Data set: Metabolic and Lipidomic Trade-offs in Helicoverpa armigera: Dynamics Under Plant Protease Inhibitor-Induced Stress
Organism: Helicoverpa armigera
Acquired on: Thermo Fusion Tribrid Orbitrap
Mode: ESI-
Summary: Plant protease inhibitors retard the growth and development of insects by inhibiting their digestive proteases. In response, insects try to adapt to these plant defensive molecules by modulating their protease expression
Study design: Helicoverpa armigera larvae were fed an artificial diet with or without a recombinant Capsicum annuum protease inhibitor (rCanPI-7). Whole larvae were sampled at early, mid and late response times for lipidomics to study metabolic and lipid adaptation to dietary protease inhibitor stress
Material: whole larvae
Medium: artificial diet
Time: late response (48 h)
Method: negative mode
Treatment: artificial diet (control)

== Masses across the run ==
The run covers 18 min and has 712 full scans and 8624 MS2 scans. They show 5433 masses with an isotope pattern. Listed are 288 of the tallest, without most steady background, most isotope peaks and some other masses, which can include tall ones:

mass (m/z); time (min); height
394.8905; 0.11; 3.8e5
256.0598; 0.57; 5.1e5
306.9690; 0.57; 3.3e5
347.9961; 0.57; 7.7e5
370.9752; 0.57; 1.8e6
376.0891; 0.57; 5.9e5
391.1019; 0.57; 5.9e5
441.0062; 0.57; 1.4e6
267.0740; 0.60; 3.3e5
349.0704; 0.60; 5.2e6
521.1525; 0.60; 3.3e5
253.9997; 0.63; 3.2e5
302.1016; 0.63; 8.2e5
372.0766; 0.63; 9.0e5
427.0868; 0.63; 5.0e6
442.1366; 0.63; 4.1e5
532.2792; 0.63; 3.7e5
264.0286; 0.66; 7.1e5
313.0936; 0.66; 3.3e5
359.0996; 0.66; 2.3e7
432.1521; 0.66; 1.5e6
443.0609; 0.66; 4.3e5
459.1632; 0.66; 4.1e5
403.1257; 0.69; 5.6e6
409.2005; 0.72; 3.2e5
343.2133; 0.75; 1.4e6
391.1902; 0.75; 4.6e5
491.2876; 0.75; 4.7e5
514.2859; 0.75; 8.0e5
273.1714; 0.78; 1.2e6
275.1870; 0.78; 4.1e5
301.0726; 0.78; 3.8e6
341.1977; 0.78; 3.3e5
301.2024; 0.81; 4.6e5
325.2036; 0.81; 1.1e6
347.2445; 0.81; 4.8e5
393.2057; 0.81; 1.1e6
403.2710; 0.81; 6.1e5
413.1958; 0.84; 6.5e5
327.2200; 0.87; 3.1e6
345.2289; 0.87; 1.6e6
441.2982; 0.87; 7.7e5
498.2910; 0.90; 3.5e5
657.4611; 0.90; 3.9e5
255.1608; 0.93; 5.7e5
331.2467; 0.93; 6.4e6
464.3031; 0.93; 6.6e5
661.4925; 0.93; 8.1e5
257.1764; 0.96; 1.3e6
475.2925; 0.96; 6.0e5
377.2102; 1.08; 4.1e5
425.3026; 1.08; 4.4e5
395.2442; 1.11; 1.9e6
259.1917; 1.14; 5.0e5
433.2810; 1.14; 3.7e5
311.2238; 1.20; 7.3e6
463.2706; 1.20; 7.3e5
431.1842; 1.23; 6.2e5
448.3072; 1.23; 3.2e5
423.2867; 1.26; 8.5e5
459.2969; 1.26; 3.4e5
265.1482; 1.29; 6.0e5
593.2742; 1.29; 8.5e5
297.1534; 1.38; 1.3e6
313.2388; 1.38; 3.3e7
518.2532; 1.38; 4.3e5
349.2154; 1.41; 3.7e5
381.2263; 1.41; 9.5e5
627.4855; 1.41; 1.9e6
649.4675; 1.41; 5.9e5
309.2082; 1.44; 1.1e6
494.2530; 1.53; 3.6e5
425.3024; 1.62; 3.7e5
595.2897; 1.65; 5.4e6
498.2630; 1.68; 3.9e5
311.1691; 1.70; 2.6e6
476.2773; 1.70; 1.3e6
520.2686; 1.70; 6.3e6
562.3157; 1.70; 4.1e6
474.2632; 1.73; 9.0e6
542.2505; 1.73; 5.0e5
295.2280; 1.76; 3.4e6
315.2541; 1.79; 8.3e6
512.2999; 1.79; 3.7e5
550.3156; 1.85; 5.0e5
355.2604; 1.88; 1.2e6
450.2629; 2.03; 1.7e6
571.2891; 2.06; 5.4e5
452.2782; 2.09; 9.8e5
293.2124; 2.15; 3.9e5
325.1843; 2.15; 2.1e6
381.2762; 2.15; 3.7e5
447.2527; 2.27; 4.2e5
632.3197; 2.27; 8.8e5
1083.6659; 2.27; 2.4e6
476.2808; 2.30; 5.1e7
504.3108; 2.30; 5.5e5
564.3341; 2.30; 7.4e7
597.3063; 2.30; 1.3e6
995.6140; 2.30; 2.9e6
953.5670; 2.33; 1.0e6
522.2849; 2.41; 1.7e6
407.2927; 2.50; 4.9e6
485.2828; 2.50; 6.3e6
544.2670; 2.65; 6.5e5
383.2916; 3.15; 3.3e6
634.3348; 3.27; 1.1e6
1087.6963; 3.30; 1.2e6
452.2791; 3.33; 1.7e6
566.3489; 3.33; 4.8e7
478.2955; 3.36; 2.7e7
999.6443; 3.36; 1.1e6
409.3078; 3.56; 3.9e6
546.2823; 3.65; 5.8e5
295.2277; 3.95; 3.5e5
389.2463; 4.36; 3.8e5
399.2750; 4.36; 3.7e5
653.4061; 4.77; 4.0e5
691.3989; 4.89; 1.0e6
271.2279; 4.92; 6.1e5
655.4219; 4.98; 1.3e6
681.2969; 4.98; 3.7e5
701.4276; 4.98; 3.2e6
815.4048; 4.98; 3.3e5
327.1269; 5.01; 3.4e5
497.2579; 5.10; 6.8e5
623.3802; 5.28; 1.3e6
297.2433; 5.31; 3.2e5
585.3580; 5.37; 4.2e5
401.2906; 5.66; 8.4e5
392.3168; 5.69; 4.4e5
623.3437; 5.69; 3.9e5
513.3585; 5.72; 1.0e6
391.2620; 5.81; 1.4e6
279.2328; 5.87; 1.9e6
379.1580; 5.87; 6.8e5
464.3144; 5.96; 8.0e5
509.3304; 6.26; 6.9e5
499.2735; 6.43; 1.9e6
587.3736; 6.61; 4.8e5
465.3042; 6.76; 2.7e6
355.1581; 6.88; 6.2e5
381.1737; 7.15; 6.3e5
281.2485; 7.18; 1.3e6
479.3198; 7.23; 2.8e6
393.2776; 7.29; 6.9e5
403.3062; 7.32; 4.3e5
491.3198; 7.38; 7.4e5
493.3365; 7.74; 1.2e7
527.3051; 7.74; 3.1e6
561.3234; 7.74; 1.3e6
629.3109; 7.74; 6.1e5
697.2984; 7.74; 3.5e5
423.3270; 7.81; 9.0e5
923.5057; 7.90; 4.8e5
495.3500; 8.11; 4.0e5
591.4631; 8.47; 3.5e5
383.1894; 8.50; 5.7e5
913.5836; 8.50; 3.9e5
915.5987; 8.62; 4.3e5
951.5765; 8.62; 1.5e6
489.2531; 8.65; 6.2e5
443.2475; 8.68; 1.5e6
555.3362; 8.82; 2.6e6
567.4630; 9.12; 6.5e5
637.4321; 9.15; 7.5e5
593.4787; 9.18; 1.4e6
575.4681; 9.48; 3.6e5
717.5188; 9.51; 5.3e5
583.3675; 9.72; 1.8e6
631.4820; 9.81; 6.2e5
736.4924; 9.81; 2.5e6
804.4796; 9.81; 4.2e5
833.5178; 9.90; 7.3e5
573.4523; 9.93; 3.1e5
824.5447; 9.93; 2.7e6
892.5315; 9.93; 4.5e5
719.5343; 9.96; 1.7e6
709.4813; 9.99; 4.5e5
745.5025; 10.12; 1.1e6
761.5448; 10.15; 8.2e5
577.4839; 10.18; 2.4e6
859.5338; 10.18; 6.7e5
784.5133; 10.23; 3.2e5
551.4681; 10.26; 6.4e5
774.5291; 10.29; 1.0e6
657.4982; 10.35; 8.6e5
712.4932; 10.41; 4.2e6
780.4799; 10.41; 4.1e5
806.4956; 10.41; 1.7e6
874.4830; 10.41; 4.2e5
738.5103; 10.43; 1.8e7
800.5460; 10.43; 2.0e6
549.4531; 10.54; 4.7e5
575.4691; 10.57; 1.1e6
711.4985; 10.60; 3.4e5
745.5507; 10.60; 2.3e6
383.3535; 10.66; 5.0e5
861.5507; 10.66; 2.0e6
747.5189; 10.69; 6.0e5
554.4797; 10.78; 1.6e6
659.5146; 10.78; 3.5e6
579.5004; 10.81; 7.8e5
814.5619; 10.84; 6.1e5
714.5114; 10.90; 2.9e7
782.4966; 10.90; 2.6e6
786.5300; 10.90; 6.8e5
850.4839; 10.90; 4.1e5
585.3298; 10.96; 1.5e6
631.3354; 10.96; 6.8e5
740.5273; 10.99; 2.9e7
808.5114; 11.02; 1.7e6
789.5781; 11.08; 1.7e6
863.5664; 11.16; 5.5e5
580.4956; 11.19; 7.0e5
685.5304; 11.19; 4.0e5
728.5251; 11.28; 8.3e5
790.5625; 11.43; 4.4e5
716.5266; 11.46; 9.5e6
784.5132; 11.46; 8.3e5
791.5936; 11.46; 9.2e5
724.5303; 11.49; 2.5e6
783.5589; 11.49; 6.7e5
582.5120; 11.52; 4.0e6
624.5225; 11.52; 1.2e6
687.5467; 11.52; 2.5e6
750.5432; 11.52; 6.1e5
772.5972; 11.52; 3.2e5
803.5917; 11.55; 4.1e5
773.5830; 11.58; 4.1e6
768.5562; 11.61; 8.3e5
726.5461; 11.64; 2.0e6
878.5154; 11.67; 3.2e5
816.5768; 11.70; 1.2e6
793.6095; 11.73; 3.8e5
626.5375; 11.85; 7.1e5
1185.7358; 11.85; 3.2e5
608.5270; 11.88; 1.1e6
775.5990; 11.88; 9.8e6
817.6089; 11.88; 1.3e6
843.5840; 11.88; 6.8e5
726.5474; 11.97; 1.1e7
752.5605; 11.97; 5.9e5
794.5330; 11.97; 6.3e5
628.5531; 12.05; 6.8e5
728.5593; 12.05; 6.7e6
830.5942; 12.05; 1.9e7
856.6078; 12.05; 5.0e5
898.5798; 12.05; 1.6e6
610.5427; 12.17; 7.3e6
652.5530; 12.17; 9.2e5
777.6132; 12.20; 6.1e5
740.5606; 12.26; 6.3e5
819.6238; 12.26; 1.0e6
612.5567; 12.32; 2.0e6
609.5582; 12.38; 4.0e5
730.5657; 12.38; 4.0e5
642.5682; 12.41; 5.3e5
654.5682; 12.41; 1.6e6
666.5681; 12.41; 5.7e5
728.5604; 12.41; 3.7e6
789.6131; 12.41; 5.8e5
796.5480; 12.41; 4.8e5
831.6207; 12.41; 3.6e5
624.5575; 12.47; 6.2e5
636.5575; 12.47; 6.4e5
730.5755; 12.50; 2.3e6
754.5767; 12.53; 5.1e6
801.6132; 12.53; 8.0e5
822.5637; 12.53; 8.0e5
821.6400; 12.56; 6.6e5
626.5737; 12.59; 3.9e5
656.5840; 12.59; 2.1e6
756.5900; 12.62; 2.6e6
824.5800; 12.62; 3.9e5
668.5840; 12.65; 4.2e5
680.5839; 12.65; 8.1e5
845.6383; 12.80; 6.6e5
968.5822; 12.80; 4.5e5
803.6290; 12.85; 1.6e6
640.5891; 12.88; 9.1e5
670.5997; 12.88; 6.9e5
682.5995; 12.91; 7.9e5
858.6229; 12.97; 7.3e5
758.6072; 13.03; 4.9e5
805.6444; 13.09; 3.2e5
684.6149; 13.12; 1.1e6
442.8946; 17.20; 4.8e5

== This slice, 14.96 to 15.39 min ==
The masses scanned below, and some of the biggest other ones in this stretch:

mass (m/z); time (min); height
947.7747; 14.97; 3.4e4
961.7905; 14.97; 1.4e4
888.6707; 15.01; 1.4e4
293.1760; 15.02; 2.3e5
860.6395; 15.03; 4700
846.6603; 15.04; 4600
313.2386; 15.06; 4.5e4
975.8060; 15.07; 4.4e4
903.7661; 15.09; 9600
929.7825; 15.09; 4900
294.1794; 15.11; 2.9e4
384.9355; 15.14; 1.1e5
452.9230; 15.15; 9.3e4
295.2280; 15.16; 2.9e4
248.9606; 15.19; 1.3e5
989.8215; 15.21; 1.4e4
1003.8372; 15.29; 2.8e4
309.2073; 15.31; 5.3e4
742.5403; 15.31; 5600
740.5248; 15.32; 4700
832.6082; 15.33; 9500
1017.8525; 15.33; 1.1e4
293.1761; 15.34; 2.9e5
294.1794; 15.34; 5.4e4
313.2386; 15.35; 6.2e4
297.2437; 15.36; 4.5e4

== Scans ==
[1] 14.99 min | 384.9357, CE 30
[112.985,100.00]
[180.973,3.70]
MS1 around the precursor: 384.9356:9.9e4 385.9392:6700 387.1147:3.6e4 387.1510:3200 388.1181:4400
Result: Likely salt cluster ion: C6O6F9Na2-.

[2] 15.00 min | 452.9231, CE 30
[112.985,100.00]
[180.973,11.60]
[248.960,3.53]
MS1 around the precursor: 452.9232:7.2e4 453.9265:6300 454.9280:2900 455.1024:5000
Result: Likely salt cluster ion: C7H7O14Na6-.

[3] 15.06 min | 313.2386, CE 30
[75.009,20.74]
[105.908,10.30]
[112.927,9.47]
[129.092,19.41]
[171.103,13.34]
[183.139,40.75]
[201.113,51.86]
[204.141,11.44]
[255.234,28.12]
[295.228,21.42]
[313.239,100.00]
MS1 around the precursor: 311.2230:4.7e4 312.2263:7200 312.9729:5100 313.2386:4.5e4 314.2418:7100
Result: Probably FA 18:1;O2, C18H34O4, as [M-H]-.
Peak formulas, by exact mass: 75.009 C2H3O3-; 129.092 C7H13O2-; 171.103 C9H15O3-; 183.139 C11H19O2-; 201.113 C10H17O4-; 255.234 C16H31O2- (C2H2O2 lost); 295.228 C18H31O3- (H2O lost); 313.239 C18H33O4- precursor

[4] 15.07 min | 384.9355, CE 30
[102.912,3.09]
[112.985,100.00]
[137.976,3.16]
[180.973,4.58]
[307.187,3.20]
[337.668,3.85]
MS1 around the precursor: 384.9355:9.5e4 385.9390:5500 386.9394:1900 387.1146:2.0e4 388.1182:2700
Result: Likely salt cluster ion: C6O6F9Na2-.

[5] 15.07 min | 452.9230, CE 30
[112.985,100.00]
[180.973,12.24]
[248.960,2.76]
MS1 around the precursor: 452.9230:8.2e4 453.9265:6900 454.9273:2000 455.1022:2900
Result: Likely salt cluster ion: C7H7O14Na6-.

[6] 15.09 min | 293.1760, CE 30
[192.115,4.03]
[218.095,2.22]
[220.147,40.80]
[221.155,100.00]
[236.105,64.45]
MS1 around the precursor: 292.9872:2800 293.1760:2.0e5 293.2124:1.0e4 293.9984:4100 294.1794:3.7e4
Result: Candidate ion formulas, none certain: C17H25O4- 0.89. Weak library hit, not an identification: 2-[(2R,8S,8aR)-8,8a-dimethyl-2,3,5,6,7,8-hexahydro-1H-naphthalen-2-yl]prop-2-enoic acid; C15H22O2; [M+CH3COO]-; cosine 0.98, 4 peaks.

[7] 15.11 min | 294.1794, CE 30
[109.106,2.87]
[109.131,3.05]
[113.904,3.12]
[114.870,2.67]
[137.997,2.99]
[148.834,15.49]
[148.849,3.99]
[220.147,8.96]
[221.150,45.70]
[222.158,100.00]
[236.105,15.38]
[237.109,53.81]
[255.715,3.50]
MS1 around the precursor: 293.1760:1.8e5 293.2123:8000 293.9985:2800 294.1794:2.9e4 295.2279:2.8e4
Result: The ion is C17H25O4-. What was isolated is the M+1 isotope of that ion.

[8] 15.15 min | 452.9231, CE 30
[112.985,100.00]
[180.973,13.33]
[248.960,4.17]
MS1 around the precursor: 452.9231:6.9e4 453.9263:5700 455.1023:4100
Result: Likely salt cluster ion: C7H7O14Na6-.

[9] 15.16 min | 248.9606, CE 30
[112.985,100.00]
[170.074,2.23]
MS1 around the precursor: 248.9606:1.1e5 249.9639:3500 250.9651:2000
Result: Likely inorganic or metal-containing ion.

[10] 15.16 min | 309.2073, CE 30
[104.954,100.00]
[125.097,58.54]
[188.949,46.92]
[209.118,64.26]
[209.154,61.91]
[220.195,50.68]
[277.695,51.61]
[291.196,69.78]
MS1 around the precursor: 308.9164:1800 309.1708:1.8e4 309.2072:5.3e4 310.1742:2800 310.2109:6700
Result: Tentative composition C18H29O4-.
Peak formulas, by exact mass: 125.097 C8H13O-; 209.118 C12H17O3-; 209.154 C13H21O2-; 291.196 C18H27O3- (H2O lost)

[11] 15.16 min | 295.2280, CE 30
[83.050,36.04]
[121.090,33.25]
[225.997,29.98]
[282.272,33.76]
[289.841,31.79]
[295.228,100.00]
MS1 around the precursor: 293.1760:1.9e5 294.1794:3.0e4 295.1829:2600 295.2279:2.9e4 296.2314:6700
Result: Tentative composition C18H31O3-.

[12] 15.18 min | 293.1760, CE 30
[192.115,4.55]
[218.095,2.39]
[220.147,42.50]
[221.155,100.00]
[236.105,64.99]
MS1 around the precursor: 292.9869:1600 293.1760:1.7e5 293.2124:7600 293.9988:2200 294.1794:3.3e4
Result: Candidate ion formulas, none certain: C17H25O4- 0.90. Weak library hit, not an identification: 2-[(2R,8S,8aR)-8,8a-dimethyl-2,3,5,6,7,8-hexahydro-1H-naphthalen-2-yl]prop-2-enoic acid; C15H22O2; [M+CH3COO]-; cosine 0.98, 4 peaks.

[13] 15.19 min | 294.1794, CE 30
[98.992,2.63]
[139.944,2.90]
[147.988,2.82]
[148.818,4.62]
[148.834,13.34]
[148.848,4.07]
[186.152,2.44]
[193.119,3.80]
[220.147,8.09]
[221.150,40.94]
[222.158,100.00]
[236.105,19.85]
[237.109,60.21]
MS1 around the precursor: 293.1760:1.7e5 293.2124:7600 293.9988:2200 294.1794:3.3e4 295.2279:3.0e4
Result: The ion is C17H25O4-. What was isolated is the M+1 isotope of that ion.

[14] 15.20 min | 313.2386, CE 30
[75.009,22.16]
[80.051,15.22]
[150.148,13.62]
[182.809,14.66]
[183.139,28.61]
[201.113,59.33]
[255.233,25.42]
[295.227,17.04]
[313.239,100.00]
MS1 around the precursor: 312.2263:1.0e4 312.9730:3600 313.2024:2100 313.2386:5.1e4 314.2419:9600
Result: Probably FA 18:1;O2, C18H34O4, as [M-H]-.
Peak formulas, by exact mass: 75.009 C2H3O3-; 183.139 C11H19O2-; 201.113 C10H17O4-; 255.233 C16H31O2- (C2H2O2 lost); 295.227 C18H31O3- (H2O lost); 313.239 C18H33O4- precursor

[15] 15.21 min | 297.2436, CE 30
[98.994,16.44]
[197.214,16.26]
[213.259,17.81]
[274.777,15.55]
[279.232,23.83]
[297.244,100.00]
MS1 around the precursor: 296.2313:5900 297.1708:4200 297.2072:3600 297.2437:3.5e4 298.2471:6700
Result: The ion is C18H33O3-.

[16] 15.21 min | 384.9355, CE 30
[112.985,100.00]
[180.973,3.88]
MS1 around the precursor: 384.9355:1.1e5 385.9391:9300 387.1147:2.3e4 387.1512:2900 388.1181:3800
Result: Likely salt cluster ion: C6O6F9Na2-.

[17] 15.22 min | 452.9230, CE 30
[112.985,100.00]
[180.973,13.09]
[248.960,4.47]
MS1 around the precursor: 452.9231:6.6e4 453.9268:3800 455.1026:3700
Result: Likely salt cluster ion: C7H7O14Na6-.

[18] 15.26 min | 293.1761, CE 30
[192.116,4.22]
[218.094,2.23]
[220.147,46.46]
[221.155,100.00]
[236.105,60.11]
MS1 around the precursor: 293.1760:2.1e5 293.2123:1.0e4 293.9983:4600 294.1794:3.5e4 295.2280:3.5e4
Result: Candidate ion formulas, none certain: C17H25O4- 0.90. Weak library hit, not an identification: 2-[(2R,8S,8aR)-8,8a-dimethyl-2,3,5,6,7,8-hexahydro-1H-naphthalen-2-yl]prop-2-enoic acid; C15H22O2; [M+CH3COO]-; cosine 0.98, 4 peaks.

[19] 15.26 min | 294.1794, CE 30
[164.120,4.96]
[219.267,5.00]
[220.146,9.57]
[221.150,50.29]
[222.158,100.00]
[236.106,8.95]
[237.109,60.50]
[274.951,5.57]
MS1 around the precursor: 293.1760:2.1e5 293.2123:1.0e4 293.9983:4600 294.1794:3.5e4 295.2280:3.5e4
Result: The ion is C17H25O4-. What was isolated is the M+1 isotope of that ion.

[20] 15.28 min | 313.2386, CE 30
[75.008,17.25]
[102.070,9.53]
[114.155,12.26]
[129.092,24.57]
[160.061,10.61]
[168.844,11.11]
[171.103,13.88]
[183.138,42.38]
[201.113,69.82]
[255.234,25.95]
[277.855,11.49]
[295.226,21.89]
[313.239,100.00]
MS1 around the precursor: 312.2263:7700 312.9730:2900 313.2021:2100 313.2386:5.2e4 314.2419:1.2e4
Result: Probably FA 18:1;O2, C18H34O4, as [M-H]-.
Peak formulas, by exact mass: 75.008 C2H3O3-; 129.092 C7H13O2-; 171.103 C9H15O3-; 183.138 C11H19O2-; 201.113 C10H17O4-; 255.234 C16H31O2- (C2H2O2 lost); 295.226 C18H31O3- (H2O lost); 313.239 C18H33O4- precursor

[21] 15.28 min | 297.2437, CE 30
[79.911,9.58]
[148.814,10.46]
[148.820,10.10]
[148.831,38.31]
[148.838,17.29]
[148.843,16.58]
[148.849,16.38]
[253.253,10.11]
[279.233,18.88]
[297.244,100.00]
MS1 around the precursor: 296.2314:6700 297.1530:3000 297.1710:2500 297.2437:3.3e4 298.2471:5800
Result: The ion is C18H33O3-. This scan alone may not settle the call.

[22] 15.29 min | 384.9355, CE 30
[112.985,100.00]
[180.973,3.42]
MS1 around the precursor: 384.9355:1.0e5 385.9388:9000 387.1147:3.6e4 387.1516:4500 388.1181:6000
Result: Likely inorganic or metal-containing ion.

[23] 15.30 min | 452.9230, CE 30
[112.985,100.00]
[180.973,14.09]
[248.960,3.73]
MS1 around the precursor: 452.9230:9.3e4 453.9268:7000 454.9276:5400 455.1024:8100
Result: Likely salt cluster ion: C7H7O14Na6-.

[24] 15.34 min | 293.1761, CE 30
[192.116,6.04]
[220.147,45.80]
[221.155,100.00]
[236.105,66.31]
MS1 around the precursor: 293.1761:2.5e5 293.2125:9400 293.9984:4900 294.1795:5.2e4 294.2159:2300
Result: Candidate ion formulas, none certain: C17H25O4- 0.87. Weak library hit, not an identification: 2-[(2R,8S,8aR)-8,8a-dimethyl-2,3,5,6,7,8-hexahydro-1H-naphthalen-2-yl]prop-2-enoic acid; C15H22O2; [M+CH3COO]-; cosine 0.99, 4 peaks.

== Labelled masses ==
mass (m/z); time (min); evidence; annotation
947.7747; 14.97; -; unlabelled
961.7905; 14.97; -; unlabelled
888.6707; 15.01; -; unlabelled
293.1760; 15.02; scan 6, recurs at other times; unlabelled (perhaps background, or a peak's tail)
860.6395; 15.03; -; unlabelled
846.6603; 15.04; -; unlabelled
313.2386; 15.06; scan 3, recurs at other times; likely FA 18:1;O2, C18H34O4 [M-H]- (perhaps background, or a peak's tail)
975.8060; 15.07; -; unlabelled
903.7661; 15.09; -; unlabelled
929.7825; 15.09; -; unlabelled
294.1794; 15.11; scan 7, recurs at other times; perhaps an isotope peak of C17H25O4- (perhaps background, or a peak's tail)
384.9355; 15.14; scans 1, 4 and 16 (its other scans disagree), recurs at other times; probably a salt cluster ion (perhaps background, or a peak's tail)
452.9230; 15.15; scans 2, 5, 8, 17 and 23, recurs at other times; probably a salt cluster ion (perhaps background, or a peak's tail)
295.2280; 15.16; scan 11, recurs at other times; tentatively C18H31O3- (perhaps background, or a peak's tail)
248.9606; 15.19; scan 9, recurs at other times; probably an inorganic or metal-containing ion (perhaps background, or a peak's tail)
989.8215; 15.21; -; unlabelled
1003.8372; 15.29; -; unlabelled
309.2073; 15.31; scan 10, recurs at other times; tentatively C18H29O4- (perhaps background, or a peak's tail)
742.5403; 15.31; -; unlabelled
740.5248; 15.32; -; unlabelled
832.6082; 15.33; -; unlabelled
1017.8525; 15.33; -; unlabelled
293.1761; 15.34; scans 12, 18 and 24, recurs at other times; unlabelled (perhaps background, or a peak's tail)
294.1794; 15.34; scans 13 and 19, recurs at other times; perhaps an isotope peak of C17H25O4- (perhaps background, or a peak's tail)
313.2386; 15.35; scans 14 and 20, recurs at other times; likely FA 18:1;O2, C18H34O4 [M-H]- (perhaps background, or a peak's tail)
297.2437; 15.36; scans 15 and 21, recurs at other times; probably C18H33O3- (perhaps background, or a peak's tail)